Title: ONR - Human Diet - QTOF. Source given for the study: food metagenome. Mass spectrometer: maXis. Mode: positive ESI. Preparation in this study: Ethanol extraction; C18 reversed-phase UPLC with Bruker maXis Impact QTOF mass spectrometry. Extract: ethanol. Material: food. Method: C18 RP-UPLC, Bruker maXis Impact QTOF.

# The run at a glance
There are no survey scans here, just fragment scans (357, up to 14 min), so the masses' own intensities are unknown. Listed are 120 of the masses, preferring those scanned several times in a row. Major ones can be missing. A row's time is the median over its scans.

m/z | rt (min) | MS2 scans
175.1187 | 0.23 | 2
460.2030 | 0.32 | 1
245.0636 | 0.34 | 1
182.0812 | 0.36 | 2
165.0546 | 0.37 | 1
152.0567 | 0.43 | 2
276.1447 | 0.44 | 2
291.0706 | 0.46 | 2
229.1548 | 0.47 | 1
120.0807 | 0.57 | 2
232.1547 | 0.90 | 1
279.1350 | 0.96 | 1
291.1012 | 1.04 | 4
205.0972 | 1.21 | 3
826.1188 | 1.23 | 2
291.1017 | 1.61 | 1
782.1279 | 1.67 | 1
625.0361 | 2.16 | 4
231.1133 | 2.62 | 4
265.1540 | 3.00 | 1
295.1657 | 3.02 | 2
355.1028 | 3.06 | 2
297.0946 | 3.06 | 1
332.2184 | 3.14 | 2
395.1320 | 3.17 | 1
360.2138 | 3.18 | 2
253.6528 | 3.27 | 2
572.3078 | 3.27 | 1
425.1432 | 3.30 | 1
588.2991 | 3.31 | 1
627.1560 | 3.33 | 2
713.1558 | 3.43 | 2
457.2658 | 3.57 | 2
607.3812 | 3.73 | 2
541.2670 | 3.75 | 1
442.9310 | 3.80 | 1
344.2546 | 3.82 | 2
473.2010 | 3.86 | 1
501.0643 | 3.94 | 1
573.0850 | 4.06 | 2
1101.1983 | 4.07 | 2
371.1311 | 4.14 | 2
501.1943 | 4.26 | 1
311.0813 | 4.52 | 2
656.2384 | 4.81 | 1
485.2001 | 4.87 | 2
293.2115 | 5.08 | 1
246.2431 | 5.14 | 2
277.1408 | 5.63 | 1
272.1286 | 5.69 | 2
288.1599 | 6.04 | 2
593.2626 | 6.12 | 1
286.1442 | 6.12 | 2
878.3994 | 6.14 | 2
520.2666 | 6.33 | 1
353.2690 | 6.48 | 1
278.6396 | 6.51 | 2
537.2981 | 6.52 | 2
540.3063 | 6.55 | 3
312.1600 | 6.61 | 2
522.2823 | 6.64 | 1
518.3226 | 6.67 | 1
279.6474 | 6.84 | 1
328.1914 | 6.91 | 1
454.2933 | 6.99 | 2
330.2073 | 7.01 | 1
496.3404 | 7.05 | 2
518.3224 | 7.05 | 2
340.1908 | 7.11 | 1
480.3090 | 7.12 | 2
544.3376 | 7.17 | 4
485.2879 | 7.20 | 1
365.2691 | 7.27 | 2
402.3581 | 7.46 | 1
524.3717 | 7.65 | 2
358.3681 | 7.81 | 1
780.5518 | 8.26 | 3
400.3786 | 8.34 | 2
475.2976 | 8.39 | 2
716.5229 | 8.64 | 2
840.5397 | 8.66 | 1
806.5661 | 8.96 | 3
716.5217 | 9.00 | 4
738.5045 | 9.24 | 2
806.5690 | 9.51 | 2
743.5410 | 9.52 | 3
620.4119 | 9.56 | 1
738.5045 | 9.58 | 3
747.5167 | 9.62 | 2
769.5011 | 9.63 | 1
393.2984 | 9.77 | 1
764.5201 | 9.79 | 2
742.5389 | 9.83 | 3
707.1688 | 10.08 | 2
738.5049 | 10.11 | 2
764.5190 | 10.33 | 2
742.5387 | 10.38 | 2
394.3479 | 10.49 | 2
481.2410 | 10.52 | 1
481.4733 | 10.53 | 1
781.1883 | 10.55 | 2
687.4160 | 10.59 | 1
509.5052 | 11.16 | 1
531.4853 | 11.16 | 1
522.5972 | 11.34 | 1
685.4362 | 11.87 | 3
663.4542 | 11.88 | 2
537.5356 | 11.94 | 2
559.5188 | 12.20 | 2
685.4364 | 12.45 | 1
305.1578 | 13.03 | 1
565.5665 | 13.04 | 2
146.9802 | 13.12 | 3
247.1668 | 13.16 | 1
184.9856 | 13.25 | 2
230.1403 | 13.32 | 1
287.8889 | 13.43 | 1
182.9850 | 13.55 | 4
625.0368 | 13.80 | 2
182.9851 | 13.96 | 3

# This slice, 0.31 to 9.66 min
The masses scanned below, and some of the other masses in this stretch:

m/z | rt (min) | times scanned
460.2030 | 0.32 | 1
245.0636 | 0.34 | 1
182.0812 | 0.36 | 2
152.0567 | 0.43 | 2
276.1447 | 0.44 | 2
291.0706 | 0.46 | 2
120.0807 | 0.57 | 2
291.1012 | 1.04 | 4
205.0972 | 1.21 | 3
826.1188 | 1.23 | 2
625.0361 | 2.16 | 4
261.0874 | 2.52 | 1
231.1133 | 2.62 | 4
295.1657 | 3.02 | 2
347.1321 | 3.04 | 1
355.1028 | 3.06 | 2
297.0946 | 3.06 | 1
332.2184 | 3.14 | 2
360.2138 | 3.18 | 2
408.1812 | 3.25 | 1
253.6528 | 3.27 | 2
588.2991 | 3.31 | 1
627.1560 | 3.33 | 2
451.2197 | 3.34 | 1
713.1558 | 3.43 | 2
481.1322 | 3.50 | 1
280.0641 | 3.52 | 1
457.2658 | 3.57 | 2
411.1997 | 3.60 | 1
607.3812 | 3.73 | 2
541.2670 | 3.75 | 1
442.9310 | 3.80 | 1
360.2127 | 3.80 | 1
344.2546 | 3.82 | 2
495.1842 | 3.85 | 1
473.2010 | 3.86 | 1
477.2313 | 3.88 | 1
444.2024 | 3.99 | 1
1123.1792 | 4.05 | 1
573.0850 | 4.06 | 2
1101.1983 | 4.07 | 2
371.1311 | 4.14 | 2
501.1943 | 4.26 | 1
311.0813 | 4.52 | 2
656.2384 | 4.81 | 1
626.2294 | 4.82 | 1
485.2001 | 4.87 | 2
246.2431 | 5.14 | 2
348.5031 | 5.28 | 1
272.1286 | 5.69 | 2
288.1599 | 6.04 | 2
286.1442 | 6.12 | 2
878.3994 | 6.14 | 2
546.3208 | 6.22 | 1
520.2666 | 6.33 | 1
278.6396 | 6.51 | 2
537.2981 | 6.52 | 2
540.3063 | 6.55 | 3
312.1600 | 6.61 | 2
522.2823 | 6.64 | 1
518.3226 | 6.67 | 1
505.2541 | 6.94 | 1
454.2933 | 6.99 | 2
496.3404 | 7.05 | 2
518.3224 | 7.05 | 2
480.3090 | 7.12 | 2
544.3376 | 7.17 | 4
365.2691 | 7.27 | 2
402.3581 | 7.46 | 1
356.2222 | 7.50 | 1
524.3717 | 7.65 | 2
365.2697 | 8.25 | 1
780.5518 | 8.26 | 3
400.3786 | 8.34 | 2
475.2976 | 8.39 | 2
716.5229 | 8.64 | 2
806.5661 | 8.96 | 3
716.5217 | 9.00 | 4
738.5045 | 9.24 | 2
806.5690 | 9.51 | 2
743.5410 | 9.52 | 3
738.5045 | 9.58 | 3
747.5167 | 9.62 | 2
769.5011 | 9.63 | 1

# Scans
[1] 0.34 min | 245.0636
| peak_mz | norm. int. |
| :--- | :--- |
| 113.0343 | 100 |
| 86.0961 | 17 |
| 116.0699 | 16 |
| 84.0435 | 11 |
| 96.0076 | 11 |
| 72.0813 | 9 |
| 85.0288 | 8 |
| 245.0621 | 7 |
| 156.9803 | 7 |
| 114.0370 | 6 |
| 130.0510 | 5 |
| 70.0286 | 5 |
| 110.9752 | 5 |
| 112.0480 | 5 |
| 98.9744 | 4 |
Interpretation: Low-mass fragments fit 113.0343 C4H5N2O2+, 96.0076 C4H2NO2+, 85.0288 C4H5O2+. No confident formula. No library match.

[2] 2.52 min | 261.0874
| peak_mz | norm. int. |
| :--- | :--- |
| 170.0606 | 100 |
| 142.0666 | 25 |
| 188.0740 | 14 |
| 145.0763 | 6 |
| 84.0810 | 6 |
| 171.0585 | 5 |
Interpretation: Tentatively O=C(O)C1Cc2c([nH]c3ccccc23)C(C(=O)O)N1 (C13H12N2O4, [M+H]+).
Chance of each structure for C13H12N2O4 [M+H]+:
  O=C(O)C1Cc2c([nH]c3ccccc23)C(C(=O)O)N1 (0.59)
  not listed (0.41)
Fragment ions:
  145.0763 C9H9N2+
  170.0606 C11H8NO+ loss of C2H5NO3

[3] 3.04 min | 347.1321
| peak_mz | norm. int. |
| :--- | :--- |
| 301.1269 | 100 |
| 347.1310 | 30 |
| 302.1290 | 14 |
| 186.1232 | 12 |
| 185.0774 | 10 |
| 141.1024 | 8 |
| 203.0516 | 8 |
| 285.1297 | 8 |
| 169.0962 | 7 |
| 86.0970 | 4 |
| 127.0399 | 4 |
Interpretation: Likely formula C13H24O9 ([M+Na]+, ion C13H24NaO9+). A better scan would help confirm this.
Fragment ions:
  127.0399 C6H7O3+
  185.0774 C7H14NaO4+
  203.0516 C6H12NaO6+
  285.1297 C12H22NaO6+ loss of CH2O3
  301.1269 C12H22NaO7+ loss of CH2O2
  347.1310 C13H24NaO9+ (precursor)

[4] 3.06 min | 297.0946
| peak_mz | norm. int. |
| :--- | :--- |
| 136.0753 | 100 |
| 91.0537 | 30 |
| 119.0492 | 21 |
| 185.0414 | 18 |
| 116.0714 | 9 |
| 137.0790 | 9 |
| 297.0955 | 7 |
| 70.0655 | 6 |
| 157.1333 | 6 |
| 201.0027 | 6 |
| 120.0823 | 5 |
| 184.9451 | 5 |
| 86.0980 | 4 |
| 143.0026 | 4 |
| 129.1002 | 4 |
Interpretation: Low-mass fragments fit 91.0537 C7H7+, 70.0655 C4H8N+. No confident formula. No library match.

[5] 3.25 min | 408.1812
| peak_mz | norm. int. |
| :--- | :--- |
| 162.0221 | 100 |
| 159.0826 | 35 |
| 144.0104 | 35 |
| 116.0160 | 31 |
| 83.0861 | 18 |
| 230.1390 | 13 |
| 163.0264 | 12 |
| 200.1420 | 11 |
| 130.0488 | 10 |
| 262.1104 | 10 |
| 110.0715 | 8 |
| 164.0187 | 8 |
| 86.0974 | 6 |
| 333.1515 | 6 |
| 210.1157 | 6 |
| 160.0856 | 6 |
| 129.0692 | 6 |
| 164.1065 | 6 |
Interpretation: Likely formula C16H29N3O7S ([M+H]+, ion C16H30N3O7S+). Likely class: Carboxylic acids and derivatives.
Fragment ions:
  83.0861 C6H11+
  86.0974 C5H12N+
  110.0715 C5H8N3+
  116.0160 C4H6NOS+
  129.0692 C10H9+
  144.0104 C5H6NO2S+
  162.0221 C5H8NO3S+
  164.0187 C4H6NO6+
  164.1065 C10H14NO+
  210.1157 C8H20NO3S+
  230.1390 C11H20NO4+
  262.1104 C11H20NO4S+

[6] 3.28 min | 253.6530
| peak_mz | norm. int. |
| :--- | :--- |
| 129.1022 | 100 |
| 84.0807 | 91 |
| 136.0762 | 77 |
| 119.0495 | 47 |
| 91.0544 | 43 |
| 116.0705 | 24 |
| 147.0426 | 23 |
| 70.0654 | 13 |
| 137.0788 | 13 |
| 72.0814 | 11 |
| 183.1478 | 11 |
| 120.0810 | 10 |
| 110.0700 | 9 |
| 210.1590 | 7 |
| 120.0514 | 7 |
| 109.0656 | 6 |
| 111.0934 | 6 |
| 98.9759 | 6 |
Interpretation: No confident formula. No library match.

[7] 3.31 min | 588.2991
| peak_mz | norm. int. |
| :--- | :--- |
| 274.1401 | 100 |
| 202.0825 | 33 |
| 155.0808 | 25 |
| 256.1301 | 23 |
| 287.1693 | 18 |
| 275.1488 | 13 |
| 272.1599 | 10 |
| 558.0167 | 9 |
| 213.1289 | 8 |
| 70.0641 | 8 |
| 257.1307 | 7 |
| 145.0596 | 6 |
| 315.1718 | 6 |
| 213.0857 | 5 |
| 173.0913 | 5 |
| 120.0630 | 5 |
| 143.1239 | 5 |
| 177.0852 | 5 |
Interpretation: Best ion formula, uncertain: C24H42N7O10+.
Chance of each structure for C24H41N7O10 [M+H]+:
  CC(C)CC(NC(=O)C(CO)NC(=O)C(N)CC(N)=O)C(=O)N1CCCC1C(=O)NC(CO)C(=O)NC(C)C(=O)O (in silico) (0.12)
  not listed (0.88)
Fragment ions:
  155.0808 C7H11N2O2+
  173.0913 C7H13N2O3+
  202.0825 C7H12N3O4+
  272.1599 C12H22N3O4+
  275.1488 C13H23O6+
  287.1693 C10H21N7O3+•

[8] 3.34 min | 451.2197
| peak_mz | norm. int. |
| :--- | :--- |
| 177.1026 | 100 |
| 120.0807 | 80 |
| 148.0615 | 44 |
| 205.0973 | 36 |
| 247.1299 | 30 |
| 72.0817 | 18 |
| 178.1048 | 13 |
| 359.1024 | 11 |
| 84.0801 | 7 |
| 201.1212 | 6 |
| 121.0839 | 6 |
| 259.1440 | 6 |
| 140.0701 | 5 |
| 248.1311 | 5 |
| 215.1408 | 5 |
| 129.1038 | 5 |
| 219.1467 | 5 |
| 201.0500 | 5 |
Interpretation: Low-mass fragments fit 148.0615 C6H6N5+, 120.0807 C8H10N+, 84.0801 C5H10N+. No confident formula. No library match.

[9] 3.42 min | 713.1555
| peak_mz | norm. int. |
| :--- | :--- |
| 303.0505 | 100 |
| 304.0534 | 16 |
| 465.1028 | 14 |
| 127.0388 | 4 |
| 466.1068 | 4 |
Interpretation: Tentatively O=C(O)CC(=O)OCC1OC(Oc2c(-c3ccc(OC4OC(CO)C(O)C(O)C4O)c(O)c3)oc3cc(O)cc(O)c3c2=O)C(O)C(O)C1O or a related isomer (C30H32O20, [M+H]+). Likely class: Flavonoids.
Chance of each structure for C30H32O20 [M+H]+:
  O=C(O)CC(=O)OCC1OC(Oc2c(-c3ccc(OC4OC(CO)C(O)C(O)C4O)c(O)c3)oc3cc(O)cc(O)c3c2=O)C(O)C(O)C1O (0.13)
  not listed (0.87)
Fragment ions:
  127.0388 C6H7O3+
  303.0505 C15H11O7+
  465.1028 C21H21O12+

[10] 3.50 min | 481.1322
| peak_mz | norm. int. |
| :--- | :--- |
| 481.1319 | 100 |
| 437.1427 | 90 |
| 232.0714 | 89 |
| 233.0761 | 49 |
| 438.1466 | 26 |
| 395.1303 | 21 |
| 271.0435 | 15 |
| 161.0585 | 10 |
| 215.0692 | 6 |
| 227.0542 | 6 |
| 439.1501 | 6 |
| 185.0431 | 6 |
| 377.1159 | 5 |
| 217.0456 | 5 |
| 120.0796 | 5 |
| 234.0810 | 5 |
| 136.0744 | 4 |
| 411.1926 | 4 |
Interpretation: Mass differences fit CO2 to 437.1427, C3H2O3 to 395.1303. No confident formula. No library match.

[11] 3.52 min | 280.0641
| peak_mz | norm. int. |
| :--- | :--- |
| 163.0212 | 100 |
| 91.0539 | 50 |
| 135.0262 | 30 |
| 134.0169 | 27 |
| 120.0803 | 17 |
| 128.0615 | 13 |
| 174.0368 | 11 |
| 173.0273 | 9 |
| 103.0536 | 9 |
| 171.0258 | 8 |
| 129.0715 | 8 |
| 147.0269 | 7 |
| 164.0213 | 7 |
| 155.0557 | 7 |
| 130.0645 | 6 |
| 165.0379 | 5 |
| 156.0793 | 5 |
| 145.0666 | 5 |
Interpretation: Likely formula C13H13NO4S ([M+H]+, ion C13H14NO4S+).
Fragment ions:
  91.0539 C7H7+
  103.0536 C8H7+
  120.0803 C8H10N+
  128.0615 C10H8+•
  130.0645 C9H8N+
  135.0262 C8H7S+
  147.0269 C9H7S+
  163.0212 C9H7OS+
  171.0258 C11H7S+
  173.0273 C7H9O3S+
  174.0368 C10H8NS+

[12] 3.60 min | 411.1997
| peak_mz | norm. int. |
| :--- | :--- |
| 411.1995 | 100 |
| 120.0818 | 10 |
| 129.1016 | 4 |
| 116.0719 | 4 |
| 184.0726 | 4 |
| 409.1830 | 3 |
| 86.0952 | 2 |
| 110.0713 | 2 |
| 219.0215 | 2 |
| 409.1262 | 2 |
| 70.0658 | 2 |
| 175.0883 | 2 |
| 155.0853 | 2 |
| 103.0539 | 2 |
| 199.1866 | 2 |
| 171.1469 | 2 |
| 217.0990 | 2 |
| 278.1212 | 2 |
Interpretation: Low-mass fragments fit 155.0853 C12H11+, 110.0713 C5H8N3+, 103.0539 C8H7+. No confident formula. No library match.

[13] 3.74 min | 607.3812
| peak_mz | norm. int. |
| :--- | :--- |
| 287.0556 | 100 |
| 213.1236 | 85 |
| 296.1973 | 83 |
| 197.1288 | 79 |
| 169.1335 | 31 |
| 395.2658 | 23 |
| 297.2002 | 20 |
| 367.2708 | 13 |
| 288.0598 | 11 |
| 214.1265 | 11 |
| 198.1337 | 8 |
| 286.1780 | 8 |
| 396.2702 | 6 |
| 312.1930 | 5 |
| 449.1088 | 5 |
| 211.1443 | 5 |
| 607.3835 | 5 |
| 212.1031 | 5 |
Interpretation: Tentatively CC(C)C(NC(=O)C1CCCN1)C(=O)NC(C(=O)NC(C(=O)N1CCCC1C(=O)N1CCCC1C(=O)O)C(C)C)C(C)C or a related isomer (C30H50N6O7, [M+H]+). Likely class: Polypeptides.
Fragment ions:
  169.1335 C9H17N2O+
  197.1288 C10H17N2O2+
  211.1443 C11H19N2O2+
  212.1031 C9H14N3O3+
  213.1236 C10H17N2O3+
  296.1973 C15H26N3O3+
  367.2708 C19H35N4O3+
  395.2658 C20H35N4O4+
  607.3835 C30H51N6O7+ (precursor)

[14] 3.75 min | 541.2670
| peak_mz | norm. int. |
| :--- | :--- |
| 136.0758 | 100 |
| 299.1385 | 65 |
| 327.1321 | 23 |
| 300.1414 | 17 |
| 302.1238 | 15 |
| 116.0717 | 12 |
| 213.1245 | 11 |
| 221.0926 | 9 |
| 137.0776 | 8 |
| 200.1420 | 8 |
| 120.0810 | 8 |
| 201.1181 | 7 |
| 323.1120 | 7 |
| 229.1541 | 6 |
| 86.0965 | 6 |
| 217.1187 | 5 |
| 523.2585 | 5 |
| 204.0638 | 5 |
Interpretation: Low-mass fragments fit 136.0758 C8H10NO+, 120.0810 C8H10N+, 86.0965 C5H12N+. No confident formula. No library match.

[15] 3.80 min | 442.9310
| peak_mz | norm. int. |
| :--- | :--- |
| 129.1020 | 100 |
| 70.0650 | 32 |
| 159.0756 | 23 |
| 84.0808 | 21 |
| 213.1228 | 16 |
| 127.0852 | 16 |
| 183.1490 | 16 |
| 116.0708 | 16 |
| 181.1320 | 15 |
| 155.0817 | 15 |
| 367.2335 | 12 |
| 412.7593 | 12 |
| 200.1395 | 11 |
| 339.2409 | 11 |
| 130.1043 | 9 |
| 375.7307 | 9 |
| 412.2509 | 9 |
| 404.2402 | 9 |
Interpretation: Low-mass fragments fit 155.0817 C7H11N2O2+, 129.1020 C6H13N2O+, 116.0708 C5H10NO2+, 84.0808 C5H10N+, 70.0650 C4H8N+. No confident formula. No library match.

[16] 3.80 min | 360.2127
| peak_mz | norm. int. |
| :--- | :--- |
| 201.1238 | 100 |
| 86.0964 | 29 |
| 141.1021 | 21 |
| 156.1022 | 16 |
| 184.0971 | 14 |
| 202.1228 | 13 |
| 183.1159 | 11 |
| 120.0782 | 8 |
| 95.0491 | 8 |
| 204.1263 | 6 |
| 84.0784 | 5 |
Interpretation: Likely formula C16H29N3O6 ([M+H]+, ion C16H30N3O6+). Likely class: Polypeptides.
Chance of each structure for C16H29N3O6 [M+H]+:
  Asp-Ile-Ile, CCC(C)C(NC(=O)C(NC(=O)C(N)CC(=O)O)C(C)CC)C(=O)O (0.11)
  Asp-Leu-Ile, CCC(C)C(NC(=O)C(CC(C)C)NC(=O)C(N)CC(=O)O)C(=O)O (0.08)
  Asp-Leu-Leu, CC(C)CC(NC(=O)C(CC(C)C)NC(=O)C(N)CC(=O)O)C(=O)O (0.07)
  Asp-Ile-Leu, CCC(C)C(NC(=O)C(N)CC(=O)O)C(=O)NC(CC(C)C)C(=O)O (0.07)
  not listed (0.67)
Fragment ions:
  86.0964 C5H12N+
  95.0491 C6H7O+
  141.1021 C7H13N2O+
  156.1022 C8H14NO2+
  183.1159 C14H15+
  184.0971 C9H14NO3+
  201.1238 C9H17N2O3+
  202.1228 C13H16NO+

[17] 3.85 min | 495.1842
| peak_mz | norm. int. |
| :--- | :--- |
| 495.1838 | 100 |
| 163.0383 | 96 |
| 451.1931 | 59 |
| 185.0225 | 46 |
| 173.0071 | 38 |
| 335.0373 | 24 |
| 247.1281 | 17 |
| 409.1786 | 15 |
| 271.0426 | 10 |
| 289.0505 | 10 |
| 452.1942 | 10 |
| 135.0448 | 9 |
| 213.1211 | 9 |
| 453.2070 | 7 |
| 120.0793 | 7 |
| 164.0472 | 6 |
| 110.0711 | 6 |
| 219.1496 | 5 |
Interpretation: Best ion formula, uncertain: C22H32NaO11+.
Fragment ions:
  135.0448 C8H7O2+
  163.0383 C9H7O3+
  173.0071 C6H5O6+
  271.0426 C9H12NaO8+
  335.0373 C13H12NaO9+
  451.1931 C21H32NaO9+ loss of CO2
  495.1838 C22H32NaO11+ (precursor)

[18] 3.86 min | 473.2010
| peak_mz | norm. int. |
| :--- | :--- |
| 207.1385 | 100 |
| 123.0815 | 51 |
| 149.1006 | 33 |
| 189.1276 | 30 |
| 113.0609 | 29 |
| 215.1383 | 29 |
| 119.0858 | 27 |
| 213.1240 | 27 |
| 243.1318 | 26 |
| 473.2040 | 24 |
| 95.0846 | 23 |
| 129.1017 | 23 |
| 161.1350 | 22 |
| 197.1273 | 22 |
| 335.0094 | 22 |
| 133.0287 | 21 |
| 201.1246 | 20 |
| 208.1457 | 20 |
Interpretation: Low-mass fragments fit 119.0858 C9H11+. No confident formula. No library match.

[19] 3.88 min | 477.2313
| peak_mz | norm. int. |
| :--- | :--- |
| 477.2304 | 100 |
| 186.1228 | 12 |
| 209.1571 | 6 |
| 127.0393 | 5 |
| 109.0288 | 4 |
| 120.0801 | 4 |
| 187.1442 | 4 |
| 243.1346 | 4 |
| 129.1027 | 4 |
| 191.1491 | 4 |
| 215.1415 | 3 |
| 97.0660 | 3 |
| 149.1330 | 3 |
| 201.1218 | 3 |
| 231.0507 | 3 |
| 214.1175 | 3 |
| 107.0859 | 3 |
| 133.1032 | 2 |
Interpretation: Low-mass fragments fit 149.1330 C11H17+, 129.1027 C6H13N2O+, 127.0393 C6H7O3+, 120.0801 C8H10N+, 109.0288 C6H5O2+, 107.0859 C8H11+. No confident formula. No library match.

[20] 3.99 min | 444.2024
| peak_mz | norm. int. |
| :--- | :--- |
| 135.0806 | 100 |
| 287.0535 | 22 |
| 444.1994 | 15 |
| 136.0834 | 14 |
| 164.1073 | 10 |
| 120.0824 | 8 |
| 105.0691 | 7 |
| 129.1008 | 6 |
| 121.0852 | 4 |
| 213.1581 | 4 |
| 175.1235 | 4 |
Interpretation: Low-mass fragments fit 164.1073 C10H14NO+, 135.0806 C9H11O+. No confident formula. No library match.

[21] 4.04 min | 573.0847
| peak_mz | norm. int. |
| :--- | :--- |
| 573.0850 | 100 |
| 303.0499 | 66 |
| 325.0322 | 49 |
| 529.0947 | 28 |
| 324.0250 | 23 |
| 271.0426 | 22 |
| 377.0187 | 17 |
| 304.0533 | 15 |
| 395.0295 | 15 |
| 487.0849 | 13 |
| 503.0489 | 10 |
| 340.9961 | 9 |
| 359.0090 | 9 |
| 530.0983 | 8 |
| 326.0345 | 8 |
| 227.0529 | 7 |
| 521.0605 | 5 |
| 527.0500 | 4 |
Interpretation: [M+Na]+ of C24H22O15; probably Quercetin 3-O-malonylglucoside, O=C(O)CC(=O)OCC1OC(Oc2c(-c3ccc(O)c(O)c3)oc3cc(O)cc(O)c3c2=O)C(O)C(O)C1O or a near isomer. Likely class: Flavonoids.
Fragment ions:
  227.0529 C8H12NaO6+
  271.0426 C9H12NaO8+
  303.0499 C15H11O7+
  325.0322 C15H10NaO7+
  359.0090 C9H11O15+
  487.0849 C21H20NaO12+ loss of C3H2O3
  529.0947 C23H22NaO13+ loss of CO2
  573.0850 C24H22NaO15+ (precursor)

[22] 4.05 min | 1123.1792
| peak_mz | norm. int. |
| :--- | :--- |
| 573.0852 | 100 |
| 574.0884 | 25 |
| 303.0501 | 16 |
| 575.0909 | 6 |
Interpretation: Appears at about the same time as scan 21, and together they fit one molecule, C24H22O15, as [M+Na]+ there and [2M+Na]+ here. The ion is then C48H44NaO30+.

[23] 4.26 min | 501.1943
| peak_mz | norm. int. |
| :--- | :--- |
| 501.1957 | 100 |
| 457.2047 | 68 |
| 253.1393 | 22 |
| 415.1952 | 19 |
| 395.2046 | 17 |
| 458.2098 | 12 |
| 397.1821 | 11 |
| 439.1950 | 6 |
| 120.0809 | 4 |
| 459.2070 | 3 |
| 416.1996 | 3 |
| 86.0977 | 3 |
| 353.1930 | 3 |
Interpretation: Best ion formula, uncertain: C21H34NaO12+.
Fragment ions:
  353.1930 C17H30NaO6+
  395.2046 C19H32NaO7+
  397.1821 C18H30NaO8+
  439.1950 C20H32NaO9+ loss of CH2O3
  457.2047 C20H34NaO10+ loss of CO2
  501.1957 C21H34NaO12+ (precursor)

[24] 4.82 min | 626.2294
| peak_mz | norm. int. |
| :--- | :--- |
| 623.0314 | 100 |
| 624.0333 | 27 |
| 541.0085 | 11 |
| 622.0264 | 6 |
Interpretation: Best ion formula, uncertain: C25H40NO17+. Some main peaks are unassigned, so the spectrum may be mixed.

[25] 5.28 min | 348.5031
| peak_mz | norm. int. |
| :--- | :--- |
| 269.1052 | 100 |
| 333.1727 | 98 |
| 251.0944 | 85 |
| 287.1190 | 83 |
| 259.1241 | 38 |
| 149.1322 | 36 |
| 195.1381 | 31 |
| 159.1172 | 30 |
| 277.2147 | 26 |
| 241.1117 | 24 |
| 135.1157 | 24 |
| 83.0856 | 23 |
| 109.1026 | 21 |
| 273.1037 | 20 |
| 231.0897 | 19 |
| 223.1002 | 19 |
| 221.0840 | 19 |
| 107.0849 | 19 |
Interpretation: Low-mass fragments fit 107.0849 C8H11+, 83.0856 C6H11+. No confident formula. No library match.

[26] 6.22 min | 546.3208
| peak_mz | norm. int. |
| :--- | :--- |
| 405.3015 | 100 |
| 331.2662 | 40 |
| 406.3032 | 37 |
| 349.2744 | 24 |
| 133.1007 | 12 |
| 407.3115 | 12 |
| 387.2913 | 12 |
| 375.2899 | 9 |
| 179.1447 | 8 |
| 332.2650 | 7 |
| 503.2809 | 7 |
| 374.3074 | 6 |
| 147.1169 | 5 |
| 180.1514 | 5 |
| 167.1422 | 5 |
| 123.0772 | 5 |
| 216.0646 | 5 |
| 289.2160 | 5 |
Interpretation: Likely formula C27H48NO8P ([M+H]+, ion C27H49NO8P+). Likely class: Glycerophospholipids.
Chance of each structure for C27H48NO8P [M+H]+:
  CCCCCc1oc(C=CCCCCCCCCC(=O)OC(CO)COP(=O)(O)OCCN)c(C)c1C (in silico) (0.15)
  not listed (0.85)
Fragment ions:
  133.1007 C10H13+
  147.1169 C11H15+
  167.1422 C11H19O+
  216.0646 C12H10NO3+
  289.2160 C19H29O2+
  349.2744 C22H37O3+
  375.2899 C24H39O3+

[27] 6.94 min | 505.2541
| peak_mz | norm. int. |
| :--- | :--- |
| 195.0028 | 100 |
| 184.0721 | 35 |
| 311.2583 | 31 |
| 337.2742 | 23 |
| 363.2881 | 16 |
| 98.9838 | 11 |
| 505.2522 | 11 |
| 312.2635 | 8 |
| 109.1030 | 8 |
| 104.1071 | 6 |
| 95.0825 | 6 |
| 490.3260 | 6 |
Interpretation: Formula candidates: C22H43NaO9P+ 0.75. The first would be C22H43O9P as [M+Na]+. Assuming C22H43NaO9P+: fragments: 363.2881 C21H40NaO3+, 337.2742 C21H37O3+, 311.2583 C19H35O3+, 195.0028 C3H9NaO6P+. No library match.

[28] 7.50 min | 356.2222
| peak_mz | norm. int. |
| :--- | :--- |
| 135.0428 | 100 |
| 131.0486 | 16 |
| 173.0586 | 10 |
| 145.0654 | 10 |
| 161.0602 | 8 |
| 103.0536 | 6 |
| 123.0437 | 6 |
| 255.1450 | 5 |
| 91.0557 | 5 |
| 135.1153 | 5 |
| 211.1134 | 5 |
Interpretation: Low-mass fragments fit 123.0437 C7H7O2+, 103.0536 C8H7+. No confident formula. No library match.

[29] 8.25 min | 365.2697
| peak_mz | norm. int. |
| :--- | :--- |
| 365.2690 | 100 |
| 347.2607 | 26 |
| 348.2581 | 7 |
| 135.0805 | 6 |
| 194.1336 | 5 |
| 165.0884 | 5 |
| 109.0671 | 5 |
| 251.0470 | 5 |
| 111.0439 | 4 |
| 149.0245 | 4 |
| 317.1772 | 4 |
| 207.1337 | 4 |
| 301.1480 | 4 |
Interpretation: Best ion formula, uncertain: C22H37O4+. This spectrum alone may not be enough to confirm it.

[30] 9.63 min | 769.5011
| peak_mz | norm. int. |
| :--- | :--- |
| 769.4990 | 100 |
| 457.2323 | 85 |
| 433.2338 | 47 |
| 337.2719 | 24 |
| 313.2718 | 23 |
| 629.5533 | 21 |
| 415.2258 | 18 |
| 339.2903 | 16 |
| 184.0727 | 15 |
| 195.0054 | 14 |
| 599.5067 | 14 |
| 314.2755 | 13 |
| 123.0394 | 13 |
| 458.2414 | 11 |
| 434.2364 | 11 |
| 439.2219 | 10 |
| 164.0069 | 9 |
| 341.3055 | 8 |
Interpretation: Best ion formula, uncertain: C40H75NaO10P+.
Fragment ions:
  337.2719 C19H38NaO3+
  339.2903 C21H39O3+
  341.3055 C21H41O3+
  439.2219 C21H37NaO6P+
  457.2323 C21H39NaO7P+
  769.4990 C40H75NaO10P+ (precursor)

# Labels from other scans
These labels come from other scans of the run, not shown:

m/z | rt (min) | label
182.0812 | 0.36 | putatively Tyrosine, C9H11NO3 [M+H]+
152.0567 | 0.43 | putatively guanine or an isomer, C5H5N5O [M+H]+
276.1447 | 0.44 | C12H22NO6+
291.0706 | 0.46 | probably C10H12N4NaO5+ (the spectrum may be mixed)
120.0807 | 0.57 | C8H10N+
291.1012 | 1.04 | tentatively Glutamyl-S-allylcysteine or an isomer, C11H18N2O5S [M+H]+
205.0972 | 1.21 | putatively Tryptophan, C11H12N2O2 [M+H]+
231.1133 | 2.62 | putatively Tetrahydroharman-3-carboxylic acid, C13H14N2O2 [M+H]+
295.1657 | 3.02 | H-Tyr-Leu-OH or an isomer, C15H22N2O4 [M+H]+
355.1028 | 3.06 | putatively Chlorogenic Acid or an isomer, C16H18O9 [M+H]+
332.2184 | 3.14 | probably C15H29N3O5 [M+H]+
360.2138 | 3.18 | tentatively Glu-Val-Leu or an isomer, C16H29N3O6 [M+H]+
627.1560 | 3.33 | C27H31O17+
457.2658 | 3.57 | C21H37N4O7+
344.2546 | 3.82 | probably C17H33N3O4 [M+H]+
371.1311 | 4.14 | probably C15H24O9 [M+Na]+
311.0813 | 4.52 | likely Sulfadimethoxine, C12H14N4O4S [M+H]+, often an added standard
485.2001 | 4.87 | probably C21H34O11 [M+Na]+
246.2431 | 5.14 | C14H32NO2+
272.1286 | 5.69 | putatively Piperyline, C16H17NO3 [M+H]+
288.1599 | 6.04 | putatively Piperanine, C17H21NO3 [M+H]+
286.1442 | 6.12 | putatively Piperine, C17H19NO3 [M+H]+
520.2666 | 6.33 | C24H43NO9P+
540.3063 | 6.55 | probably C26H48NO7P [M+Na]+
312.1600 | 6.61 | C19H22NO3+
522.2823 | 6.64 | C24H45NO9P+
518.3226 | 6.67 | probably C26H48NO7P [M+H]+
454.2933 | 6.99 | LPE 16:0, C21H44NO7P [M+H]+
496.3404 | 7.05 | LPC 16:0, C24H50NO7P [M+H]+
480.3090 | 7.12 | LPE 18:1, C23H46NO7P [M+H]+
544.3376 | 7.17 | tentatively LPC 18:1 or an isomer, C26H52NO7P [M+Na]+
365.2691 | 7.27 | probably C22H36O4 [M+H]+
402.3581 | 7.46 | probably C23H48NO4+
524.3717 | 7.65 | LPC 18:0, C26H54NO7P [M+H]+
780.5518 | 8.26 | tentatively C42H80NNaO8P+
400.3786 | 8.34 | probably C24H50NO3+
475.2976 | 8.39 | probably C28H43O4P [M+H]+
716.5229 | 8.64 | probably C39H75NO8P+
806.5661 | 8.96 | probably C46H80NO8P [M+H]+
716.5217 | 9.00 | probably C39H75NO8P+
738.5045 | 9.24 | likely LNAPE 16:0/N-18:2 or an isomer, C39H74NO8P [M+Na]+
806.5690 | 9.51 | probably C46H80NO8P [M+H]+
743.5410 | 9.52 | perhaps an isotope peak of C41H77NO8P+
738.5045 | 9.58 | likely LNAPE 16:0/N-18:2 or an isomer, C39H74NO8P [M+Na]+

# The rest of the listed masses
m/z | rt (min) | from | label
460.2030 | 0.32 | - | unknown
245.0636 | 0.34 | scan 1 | unknown
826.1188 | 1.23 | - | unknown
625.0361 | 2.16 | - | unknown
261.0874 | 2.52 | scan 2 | tentatively O=C(O)C1Cc2c([nH]c3ccccc23)C(C(=O)O)N1, C13H12N2O4 [M+H]+
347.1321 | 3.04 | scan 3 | probably C13H24O9 [M+Na]+
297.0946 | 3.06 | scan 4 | unknown
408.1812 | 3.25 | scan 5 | probably C16H29N3O7S [M+H]+
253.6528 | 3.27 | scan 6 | unknown
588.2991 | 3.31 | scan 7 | tentatively C24H42N7O10+
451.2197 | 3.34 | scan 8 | unknown
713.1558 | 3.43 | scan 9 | tentatively O=C(O)CC(=O)OCC1OC(Oc2c(-c3ccc(OC4OC(CO)C(O)C(O)C4O)c(O)c3)oc3cc(O)cc(O)c3c2=O)C(O)C(O)C1O or an isomer, C30H32O20 [M+H]+
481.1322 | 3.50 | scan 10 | unknown
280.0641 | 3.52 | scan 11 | probably C13H13NO4S [M+H]+
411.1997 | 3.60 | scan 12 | unknown
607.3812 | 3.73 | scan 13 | tentatively CC(C)C(NC(=O)C1CCCN1)C(=O)NC(C(=O)NC(C(=O)N1CCCC1C(=O)N1CCCC1C(=O)O)C(C)C)C(C)C or an isomer, C30H50N6O7 [M+H]+
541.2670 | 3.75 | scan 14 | unknown
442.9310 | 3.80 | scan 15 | unknown
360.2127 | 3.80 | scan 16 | probably C16H29N3O6 [M+H]+
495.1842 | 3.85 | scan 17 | tentatively C22H32NaO11+
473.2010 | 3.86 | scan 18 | unknown
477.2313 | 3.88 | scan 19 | unknown
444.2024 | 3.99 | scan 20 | unknown
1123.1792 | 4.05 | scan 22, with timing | probably [2M+Na]+ of the molecule that gives 573.0850 (likely Quercetin 3-O-malonylglucoside or an isomer)
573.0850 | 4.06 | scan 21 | likely Quercetin 3-O-malonylglucoside or an isomer, C24H22O15 [M+Na]+
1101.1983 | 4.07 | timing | probably [2M+H]+ of the molecule that gives 573.0850 (likely Quercetin 3-O-malonylglucoside or an isomer)
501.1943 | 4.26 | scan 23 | tentatively C21H34NaO12+
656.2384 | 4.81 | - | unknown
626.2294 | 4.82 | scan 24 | tentatively C25H40NO17+ (the spectrum may be mixed)
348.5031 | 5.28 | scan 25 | unknown
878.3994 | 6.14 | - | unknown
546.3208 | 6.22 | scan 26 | probably C27H48NO8P [M+H]+
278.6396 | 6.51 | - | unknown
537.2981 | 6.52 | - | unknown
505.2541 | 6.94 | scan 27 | unknown
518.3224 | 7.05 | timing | probably [M+Na]+ of the molecule that gives 496.3404 (LPC 16:0)
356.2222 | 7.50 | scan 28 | unknown
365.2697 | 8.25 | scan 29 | tentatively C22H37O4+
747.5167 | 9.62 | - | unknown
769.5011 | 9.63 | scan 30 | tentatively C40H75NaO10P+

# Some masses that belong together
- At 4.06 min, 3 masses probably come from one molecule, likely Quercetin 3-O-malonylglucoside or an isomer (C24H22O15): 573.0850 [M+Na]+, 1101.1983 [2M+H]+ and 1123.1792 [2M+Na]+.
- At 7.05 min, 2 masses probably come from one molecule, LPC 16:0 (C24H50NO7P): 496.3404 [M+H]+ and 518.3224 [M+Na]+.